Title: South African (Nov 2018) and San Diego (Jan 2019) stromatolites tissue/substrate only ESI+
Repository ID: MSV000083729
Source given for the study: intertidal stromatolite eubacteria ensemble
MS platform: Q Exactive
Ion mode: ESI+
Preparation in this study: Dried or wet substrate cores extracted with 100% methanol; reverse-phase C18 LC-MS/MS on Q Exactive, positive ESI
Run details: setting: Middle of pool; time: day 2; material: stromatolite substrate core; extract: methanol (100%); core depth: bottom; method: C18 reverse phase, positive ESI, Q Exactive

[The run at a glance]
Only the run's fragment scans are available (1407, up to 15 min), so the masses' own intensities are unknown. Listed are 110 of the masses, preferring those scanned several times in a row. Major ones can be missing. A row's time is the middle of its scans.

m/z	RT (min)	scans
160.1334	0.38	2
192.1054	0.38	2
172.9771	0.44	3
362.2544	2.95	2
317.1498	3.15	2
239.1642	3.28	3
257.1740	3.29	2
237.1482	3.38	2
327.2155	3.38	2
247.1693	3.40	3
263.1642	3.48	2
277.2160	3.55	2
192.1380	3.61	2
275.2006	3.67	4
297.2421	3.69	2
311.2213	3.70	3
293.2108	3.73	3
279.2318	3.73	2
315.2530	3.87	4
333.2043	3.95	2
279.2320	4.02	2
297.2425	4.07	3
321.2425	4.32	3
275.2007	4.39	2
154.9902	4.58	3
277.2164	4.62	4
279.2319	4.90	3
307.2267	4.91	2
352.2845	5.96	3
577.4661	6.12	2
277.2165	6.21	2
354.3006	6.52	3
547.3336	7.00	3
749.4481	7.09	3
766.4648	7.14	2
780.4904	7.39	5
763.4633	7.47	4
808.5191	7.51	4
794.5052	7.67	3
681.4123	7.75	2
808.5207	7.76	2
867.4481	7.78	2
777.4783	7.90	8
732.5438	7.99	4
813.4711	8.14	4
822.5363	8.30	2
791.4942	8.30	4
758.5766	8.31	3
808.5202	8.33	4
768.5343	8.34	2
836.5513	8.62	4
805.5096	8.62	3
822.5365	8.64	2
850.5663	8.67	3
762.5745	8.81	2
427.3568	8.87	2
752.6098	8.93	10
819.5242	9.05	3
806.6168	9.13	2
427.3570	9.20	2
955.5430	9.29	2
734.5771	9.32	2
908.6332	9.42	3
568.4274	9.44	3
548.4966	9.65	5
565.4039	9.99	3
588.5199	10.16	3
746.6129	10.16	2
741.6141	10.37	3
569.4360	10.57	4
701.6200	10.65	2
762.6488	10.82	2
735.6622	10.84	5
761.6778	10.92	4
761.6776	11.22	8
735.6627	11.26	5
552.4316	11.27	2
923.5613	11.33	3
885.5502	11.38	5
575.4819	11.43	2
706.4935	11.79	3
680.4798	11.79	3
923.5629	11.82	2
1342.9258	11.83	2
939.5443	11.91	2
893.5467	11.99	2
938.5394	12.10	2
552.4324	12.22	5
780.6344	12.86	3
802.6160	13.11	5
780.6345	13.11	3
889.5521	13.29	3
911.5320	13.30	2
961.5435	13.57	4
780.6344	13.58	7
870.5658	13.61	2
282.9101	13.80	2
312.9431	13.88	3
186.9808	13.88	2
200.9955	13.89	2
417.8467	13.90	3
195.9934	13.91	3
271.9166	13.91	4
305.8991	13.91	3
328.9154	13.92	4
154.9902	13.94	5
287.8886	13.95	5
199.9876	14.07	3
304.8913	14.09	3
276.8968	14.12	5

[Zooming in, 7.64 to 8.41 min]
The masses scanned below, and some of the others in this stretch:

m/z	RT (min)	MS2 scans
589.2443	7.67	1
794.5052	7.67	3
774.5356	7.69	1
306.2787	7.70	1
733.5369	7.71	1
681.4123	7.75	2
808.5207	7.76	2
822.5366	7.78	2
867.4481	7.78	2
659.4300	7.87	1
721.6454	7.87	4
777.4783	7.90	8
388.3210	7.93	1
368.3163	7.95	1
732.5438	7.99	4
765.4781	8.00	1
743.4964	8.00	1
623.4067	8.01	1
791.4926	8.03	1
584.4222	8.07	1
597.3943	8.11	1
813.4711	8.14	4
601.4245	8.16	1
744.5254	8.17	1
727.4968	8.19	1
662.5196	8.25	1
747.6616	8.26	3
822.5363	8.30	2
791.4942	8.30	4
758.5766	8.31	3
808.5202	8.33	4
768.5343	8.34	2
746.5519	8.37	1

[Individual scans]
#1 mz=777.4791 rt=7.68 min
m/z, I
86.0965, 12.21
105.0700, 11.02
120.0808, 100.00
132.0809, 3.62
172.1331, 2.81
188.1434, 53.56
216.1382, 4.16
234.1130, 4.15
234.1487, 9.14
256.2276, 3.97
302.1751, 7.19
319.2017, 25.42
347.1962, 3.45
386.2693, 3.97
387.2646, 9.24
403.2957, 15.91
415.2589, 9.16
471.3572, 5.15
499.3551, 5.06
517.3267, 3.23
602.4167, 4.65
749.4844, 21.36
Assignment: Losses from the precursor: CO to 749.4844. Ion C44H65N4O8+, likely [M+H]+ of C44H64N4O8; structure open. Class: Peptidomimetics.

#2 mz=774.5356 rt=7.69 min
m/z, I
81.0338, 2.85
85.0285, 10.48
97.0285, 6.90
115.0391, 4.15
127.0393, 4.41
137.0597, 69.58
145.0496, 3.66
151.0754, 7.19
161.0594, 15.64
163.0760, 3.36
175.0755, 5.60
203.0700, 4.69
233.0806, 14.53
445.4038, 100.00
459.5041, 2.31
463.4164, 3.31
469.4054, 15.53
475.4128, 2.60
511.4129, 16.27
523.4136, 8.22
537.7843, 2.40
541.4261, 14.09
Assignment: By mass alone: 97.0285 C5H5O2+, 85.0285 C4H5O2+.

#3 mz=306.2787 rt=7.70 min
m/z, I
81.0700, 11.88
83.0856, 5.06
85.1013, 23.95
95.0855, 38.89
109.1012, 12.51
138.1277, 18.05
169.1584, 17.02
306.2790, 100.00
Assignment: Ion C20H36NO+, likely [M+H]+ of C20H35NO; structure open.

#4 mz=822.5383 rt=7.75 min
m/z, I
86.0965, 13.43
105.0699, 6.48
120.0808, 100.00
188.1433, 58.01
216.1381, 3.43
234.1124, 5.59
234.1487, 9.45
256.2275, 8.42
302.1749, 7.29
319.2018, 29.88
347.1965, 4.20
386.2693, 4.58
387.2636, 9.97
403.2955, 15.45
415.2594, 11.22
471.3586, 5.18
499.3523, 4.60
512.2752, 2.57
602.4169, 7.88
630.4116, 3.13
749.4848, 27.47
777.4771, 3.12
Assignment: By mass alone: 120.0808 C8H10N+, 105.0699 C8H9+, 86.0965 C5H12N+.

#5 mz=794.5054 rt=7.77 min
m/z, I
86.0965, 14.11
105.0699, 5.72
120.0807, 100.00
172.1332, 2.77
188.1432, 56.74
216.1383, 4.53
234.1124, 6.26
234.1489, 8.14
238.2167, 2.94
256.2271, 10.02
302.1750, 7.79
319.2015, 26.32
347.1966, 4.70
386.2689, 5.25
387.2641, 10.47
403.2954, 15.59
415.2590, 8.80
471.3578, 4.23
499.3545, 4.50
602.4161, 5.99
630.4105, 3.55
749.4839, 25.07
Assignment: Losses from the precursor: CH3NO to 749.4839. Ion C44H68N5O8+, likely [M+NH4]+ of C44H64N4O8; structure open.

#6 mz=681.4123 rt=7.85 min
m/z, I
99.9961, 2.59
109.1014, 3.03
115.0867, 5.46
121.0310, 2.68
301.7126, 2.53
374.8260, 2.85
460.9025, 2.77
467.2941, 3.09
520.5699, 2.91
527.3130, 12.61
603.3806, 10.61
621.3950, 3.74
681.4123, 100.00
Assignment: [M+Na]+ of C42H58O6; probably Fucoxanthin, CC(=O)OC1CC(C)(C)C(=C=CC(C)=CC=CC(C)=CC=CC=C(C)C=CC=C(C)C(=O)CC23OC2(C)CC(O)CC3(C)C)C(C)(O)C1 or a near isomer. Class: Prenol lipids. This scan alone may not settle the call.
Possible structures for C42H58O6 [M+Na]+ (probability): Fucoxanthin, CC(=O)OC1CC(C)(C)C(=C=CC(C)=CC=CC(C)=CC=CC=C(C)C=CC=C(C)C(=O)CC23OC2(C)CC(O)CC3(C)C)C(C)(O)C1 0.43; CC(=O)OC1CC(C)(C)C(=CCC(C)=CC=CC(C)=CC=CC=C(C)C=CC=C(C)C(=O)CC23OC2(C)CC(O)CC32CC2)C(C)(O)C1 0.05; CC(=O)OC1CC(C)(C)C(=CCC(C)=CC=CC(C)=CC=CC=C(C)C=CC=C(C)C(=O)CC23OC2(C)CC(O)C2CC23C)C(C)(O)C1 0.05; CC(=O)OC1CC(O)C(=C=C(C)C(C)=CC=CC(C)=CC=CC=C(C)C=CC=C(C)C(=O)CC23OC2(C)CC(O)CC3(C)C)C(C)(C)C1 0.04; CC(=O)OC1CC(C)(C)C2(C=CC(C)=CC=CC(C)=CC=CC=C(C)C=CC=C(C)C(=O)CC34OC3(C)CC(O)CC4(C)C)OC2(C)C1 0.04; something else 0.39

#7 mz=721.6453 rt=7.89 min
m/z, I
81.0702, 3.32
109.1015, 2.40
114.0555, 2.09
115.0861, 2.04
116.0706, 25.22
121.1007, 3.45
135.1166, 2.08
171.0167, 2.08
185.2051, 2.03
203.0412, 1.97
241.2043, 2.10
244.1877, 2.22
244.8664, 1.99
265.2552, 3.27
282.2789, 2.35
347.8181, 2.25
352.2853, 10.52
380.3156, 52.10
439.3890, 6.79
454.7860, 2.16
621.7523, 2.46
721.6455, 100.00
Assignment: By mass alone: 121.1007 C9H13+, 116.0706 C5H10NO2+, 81.0702 C6H9+. Tentative formulas, best first: C44H85N2O5+, score 0.41.

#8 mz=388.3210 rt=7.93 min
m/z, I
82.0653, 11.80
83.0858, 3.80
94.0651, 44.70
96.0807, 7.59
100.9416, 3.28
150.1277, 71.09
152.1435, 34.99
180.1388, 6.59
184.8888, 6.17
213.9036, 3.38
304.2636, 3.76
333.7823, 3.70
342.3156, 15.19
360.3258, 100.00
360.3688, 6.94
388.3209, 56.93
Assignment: Composition C25H42NO2+; not identified further.

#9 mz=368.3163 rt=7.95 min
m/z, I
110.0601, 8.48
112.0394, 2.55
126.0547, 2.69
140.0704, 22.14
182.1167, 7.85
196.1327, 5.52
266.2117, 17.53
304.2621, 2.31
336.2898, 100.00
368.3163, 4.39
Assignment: Best ion formula, uncertain: C22H42NO3+.
Possible structures for C22H41NO3 [M+H]+ (probability): 3-dodecyl-5,5-dimethoxy-4-methyl-1-propylpyrrol-2-one, CCCCCCCCCCCCC1=C(C)C(OC)(OC)N(CCC)C1=O 0.13; COC1(COCCC2CCN(C(=O)C(C)C)CC2)CCC(C(C)C)CC1 0.05; methyl (Z)-17-(butylamino)-17-oxoheptadec-12-enoate, CCCCNC(=O)CCCC=CCCCCCCCCCCC(=O)OC 0.04; something else 0.78

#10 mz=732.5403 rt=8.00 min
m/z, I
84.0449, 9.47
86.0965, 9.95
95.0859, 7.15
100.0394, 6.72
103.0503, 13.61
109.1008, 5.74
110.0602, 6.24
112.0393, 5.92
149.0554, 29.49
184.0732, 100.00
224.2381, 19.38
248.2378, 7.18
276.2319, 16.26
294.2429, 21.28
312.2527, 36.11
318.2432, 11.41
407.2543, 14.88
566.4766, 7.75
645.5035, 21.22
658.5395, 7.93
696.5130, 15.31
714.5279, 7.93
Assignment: By mass alone: 103.0503 C3H7N2O2+, 100.0394 C4H6NO2+, 95.0859 C7H11+, 86.0965 C5H12N+, 84.0449 C4H6NO+.

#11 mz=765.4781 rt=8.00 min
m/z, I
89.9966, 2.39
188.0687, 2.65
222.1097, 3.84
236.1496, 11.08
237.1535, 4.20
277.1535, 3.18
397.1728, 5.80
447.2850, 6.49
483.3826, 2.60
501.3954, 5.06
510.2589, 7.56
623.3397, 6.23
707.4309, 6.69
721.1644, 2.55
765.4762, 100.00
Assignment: Ion C41H66N4NaO8+, likely [M+Na]+ of C41H66N4O8; structure open. Class: Peptidomimetics. Another ion of the same compound would help confirm this.

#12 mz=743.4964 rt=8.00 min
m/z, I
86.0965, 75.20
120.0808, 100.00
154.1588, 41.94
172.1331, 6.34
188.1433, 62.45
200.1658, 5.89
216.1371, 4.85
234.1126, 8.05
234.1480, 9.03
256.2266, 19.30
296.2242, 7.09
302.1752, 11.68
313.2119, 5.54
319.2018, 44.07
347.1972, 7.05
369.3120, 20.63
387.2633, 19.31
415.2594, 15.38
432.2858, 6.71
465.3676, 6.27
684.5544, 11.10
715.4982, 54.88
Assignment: Comes out with scan 11, and together they fit one molecule, C41H66N4O8, as [M+Na]+ there and [M+H]+ here. So this ion is probably C41H67N4O8+.

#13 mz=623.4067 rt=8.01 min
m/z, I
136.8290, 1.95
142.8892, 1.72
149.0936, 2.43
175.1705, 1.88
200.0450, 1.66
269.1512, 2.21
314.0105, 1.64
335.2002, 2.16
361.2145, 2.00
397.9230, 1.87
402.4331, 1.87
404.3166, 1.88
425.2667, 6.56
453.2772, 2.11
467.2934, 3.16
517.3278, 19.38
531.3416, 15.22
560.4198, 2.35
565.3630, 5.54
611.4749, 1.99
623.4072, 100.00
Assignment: Ion C40H56NaO4+, likely [M+Na]+ of C40H56O4; structure open. Class: Prenol lipids.
Possible structures for C40H56O4 [M+Na]+ (probability): violaxanthin, CC(C=CC=C(C)C=CC12OC1(C)CC(O)CC2(C)C)=CC=CC=C(C)C=CC=C(C)C=CC12OC1(C)CC(O)CC2(C)C 0.06; capsorubin, CC(C=CC=C(C)C=CC(=O)C1(C)CC(O)CC1(C)C)=CC=CC=C(C)C=CC=C(C)C=CC(=O)C1(C)CC(O)CC1(C)C 0.05; 9'-cis-neoxanthin, CC(C=C=C1C(C)(C)CC(O)CC1(C)O)=CC=CC(C)=CC=CC=C(C)C=CC=C(C)C=CC12OC1(C)CC(O)CC2(C)C 0.04; something else 0.85

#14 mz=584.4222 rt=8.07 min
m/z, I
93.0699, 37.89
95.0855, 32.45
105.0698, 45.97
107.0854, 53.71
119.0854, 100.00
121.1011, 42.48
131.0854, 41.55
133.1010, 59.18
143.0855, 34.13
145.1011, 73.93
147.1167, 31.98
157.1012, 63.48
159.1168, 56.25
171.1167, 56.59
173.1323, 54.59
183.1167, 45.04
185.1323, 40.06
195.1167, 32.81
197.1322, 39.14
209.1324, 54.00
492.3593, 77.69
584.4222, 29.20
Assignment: By mass alone: 171.1167 C13H15+, 157.1012 C12H13+, 145.1011 C11H13+, 133.1010 C10H13+, 119.0854 C9H11+. Tentative formulas, best first: C36H59NO3P+, score 0.15.

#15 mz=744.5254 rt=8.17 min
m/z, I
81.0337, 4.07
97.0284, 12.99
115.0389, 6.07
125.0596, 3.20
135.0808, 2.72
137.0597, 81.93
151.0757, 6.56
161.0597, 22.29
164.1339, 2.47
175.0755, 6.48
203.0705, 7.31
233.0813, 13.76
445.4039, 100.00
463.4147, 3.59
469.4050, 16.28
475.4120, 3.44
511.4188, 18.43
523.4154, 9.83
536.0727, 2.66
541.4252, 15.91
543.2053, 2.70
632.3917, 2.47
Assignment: Best ion formula, uncertain: C40H74NO11+.

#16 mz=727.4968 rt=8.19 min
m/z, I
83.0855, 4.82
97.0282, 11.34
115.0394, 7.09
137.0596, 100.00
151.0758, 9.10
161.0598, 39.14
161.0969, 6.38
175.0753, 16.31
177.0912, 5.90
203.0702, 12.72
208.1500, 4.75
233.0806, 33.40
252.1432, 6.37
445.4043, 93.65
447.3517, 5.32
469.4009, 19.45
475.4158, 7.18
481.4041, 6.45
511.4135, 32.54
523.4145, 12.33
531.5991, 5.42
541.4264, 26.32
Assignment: By mass alone: 151.0758 C9H11O2+, 115.0394 C5H7O3+, 97.0282 C5H5O2+.

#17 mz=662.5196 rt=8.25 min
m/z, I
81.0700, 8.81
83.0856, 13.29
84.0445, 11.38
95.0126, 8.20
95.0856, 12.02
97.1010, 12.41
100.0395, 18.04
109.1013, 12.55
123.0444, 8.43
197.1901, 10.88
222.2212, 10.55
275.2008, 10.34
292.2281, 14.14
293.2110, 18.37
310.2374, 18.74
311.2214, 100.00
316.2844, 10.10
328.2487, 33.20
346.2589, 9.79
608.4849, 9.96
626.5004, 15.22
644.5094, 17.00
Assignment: Ion C36H72NO9+, likely [M+H]+ of C36H71NO9; structure open.

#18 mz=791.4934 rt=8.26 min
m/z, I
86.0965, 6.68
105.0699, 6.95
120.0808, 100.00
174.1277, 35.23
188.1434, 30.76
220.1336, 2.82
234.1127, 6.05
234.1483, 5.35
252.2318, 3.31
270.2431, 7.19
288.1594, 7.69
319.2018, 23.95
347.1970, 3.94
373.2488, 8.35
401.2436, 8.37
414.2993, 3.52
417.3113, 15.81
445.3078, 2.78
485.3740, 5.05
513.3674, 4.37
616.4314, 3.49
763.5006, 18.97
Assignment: Losses from the precursor: CO to 763.5006. By mass alone: 174.1277 C12H16N+, 120.0808 C8H10N+, 105.0699 C8H9+, 86.0965 C5H12N+.

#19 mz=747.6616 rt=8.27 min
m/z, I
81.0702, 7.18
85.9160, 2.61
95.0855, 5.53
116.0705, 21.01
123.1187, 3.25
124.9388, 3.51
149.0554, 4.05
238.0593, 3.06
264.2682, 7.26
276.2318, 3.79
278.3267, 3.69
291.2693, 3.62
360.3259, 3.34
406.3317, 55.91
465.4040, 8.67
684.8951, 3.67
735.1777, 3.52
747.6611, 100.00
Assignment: By mass alone: 116.0705 C5H10NO2+, 95.0855 C7H11+, 81.0702 C6H9+. Tentative formulas, best first: C46H87N2O5+, score 0.43.

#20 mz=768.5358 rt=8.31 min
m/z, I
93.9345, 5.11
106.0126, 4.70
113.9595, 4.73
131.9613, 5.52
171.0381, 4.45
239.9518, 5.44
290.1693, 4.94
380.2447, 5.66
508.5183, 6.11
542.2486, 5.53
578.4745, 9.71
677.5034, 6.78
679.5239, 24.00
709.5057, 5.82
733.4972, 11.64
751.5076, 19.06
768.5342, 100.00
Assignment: Losses from the precursor: NH3 to 751.5076, H2O + NH3 to 733.4972.

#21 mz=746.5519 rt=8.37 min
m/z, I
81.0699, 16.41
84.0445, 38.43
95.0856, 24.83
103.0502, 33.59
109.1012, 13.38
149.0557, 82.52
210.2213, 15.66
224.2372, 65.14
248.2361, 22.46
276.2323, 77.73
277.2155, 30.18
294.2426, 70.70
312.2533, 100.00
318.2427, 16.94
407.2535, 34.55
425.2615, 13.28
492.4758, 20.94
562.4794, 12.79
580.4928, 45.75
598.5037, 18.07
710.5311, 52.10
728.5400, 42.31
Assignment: Losses from the precursor: H2O to 728.5400, 2 H2O to 710.5311. By mass alone: 109.1012 C8H13+, 103.0502 C3H7N2O2+, 95.0856 C7H11+, 84.0445 C4H6NO+, 81.0699 C6H9+.

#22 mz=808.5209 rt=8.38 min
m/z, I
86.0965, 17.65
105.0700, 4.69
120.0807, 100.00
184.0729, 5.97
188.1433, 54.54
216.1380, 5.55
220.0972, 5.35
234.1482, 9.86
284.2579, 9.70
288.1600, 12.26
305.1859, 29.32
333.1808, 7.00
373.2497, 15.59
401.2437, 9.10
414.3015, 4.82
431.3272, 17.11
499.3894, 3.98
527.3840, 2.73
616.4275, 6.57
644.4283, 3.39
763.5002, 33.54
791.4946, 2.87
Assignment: Losses from the precursor: CH3NO to 763.5002. Best ion formula, uncertain: C45H70N5O8+.

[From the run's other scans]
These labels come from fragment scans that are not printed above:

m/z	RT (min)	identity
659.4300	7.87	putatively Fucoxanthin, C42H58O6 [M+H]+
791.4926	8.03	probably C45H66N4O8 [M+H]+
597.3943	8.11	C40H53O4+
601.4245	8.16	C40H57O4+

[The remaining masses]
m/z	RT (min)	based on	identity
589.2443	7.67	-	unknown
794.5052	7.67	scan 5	probably C44H64N4O8 [M+NH4]+
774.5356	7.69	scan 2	unknown
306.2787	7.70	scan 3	probably C20H35NO [M+H]+
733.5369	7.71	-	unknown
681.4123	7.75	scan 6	likely Fucoxanthin or an isomer, C42H58O6 [M+Na]+
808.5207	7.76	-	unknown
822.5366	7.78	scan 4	unknown
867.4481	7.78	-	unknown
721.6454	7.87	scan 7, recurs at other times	unknown (perhaps background, or a peak's tail)
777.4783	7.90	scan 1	probably C44H64N4O8 [M+H]+
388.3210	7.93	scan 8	C25H42NO2+
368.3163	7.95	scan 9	tentatively C22H42NO3+
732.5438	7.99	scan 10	unknown
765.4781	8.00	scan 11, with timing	probably [M+Na]+ of the molecule that gives 743.4964 (C41H66N4O8)
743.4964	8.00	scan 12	probably C41H66N4O8 [M+H]+
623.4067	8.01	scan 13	probably C40H56O4 [M+Na]+
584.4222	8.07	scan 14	unknown
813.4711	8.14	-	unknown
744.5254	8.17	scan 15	tentatively C40H74NO11+
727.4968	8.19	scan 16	unknown
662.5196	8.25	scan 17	probably C36H71NO9 [M+H]+
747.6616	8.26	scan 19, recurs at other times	unknown (perhaps background, or a peak's tail)
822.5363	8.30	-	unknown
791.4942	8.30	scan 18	unknown
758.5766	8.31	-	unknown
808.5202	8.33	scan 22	tentatively C45H70N5O8+
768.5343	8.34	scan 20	unknown
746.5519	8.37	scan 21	unknown

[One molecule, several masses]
- At 8.00 min, 2 masses probably come from one molecule, C41H66N4O8: 743.4964 [M+H]+ and 765.4781 [M+Na]+.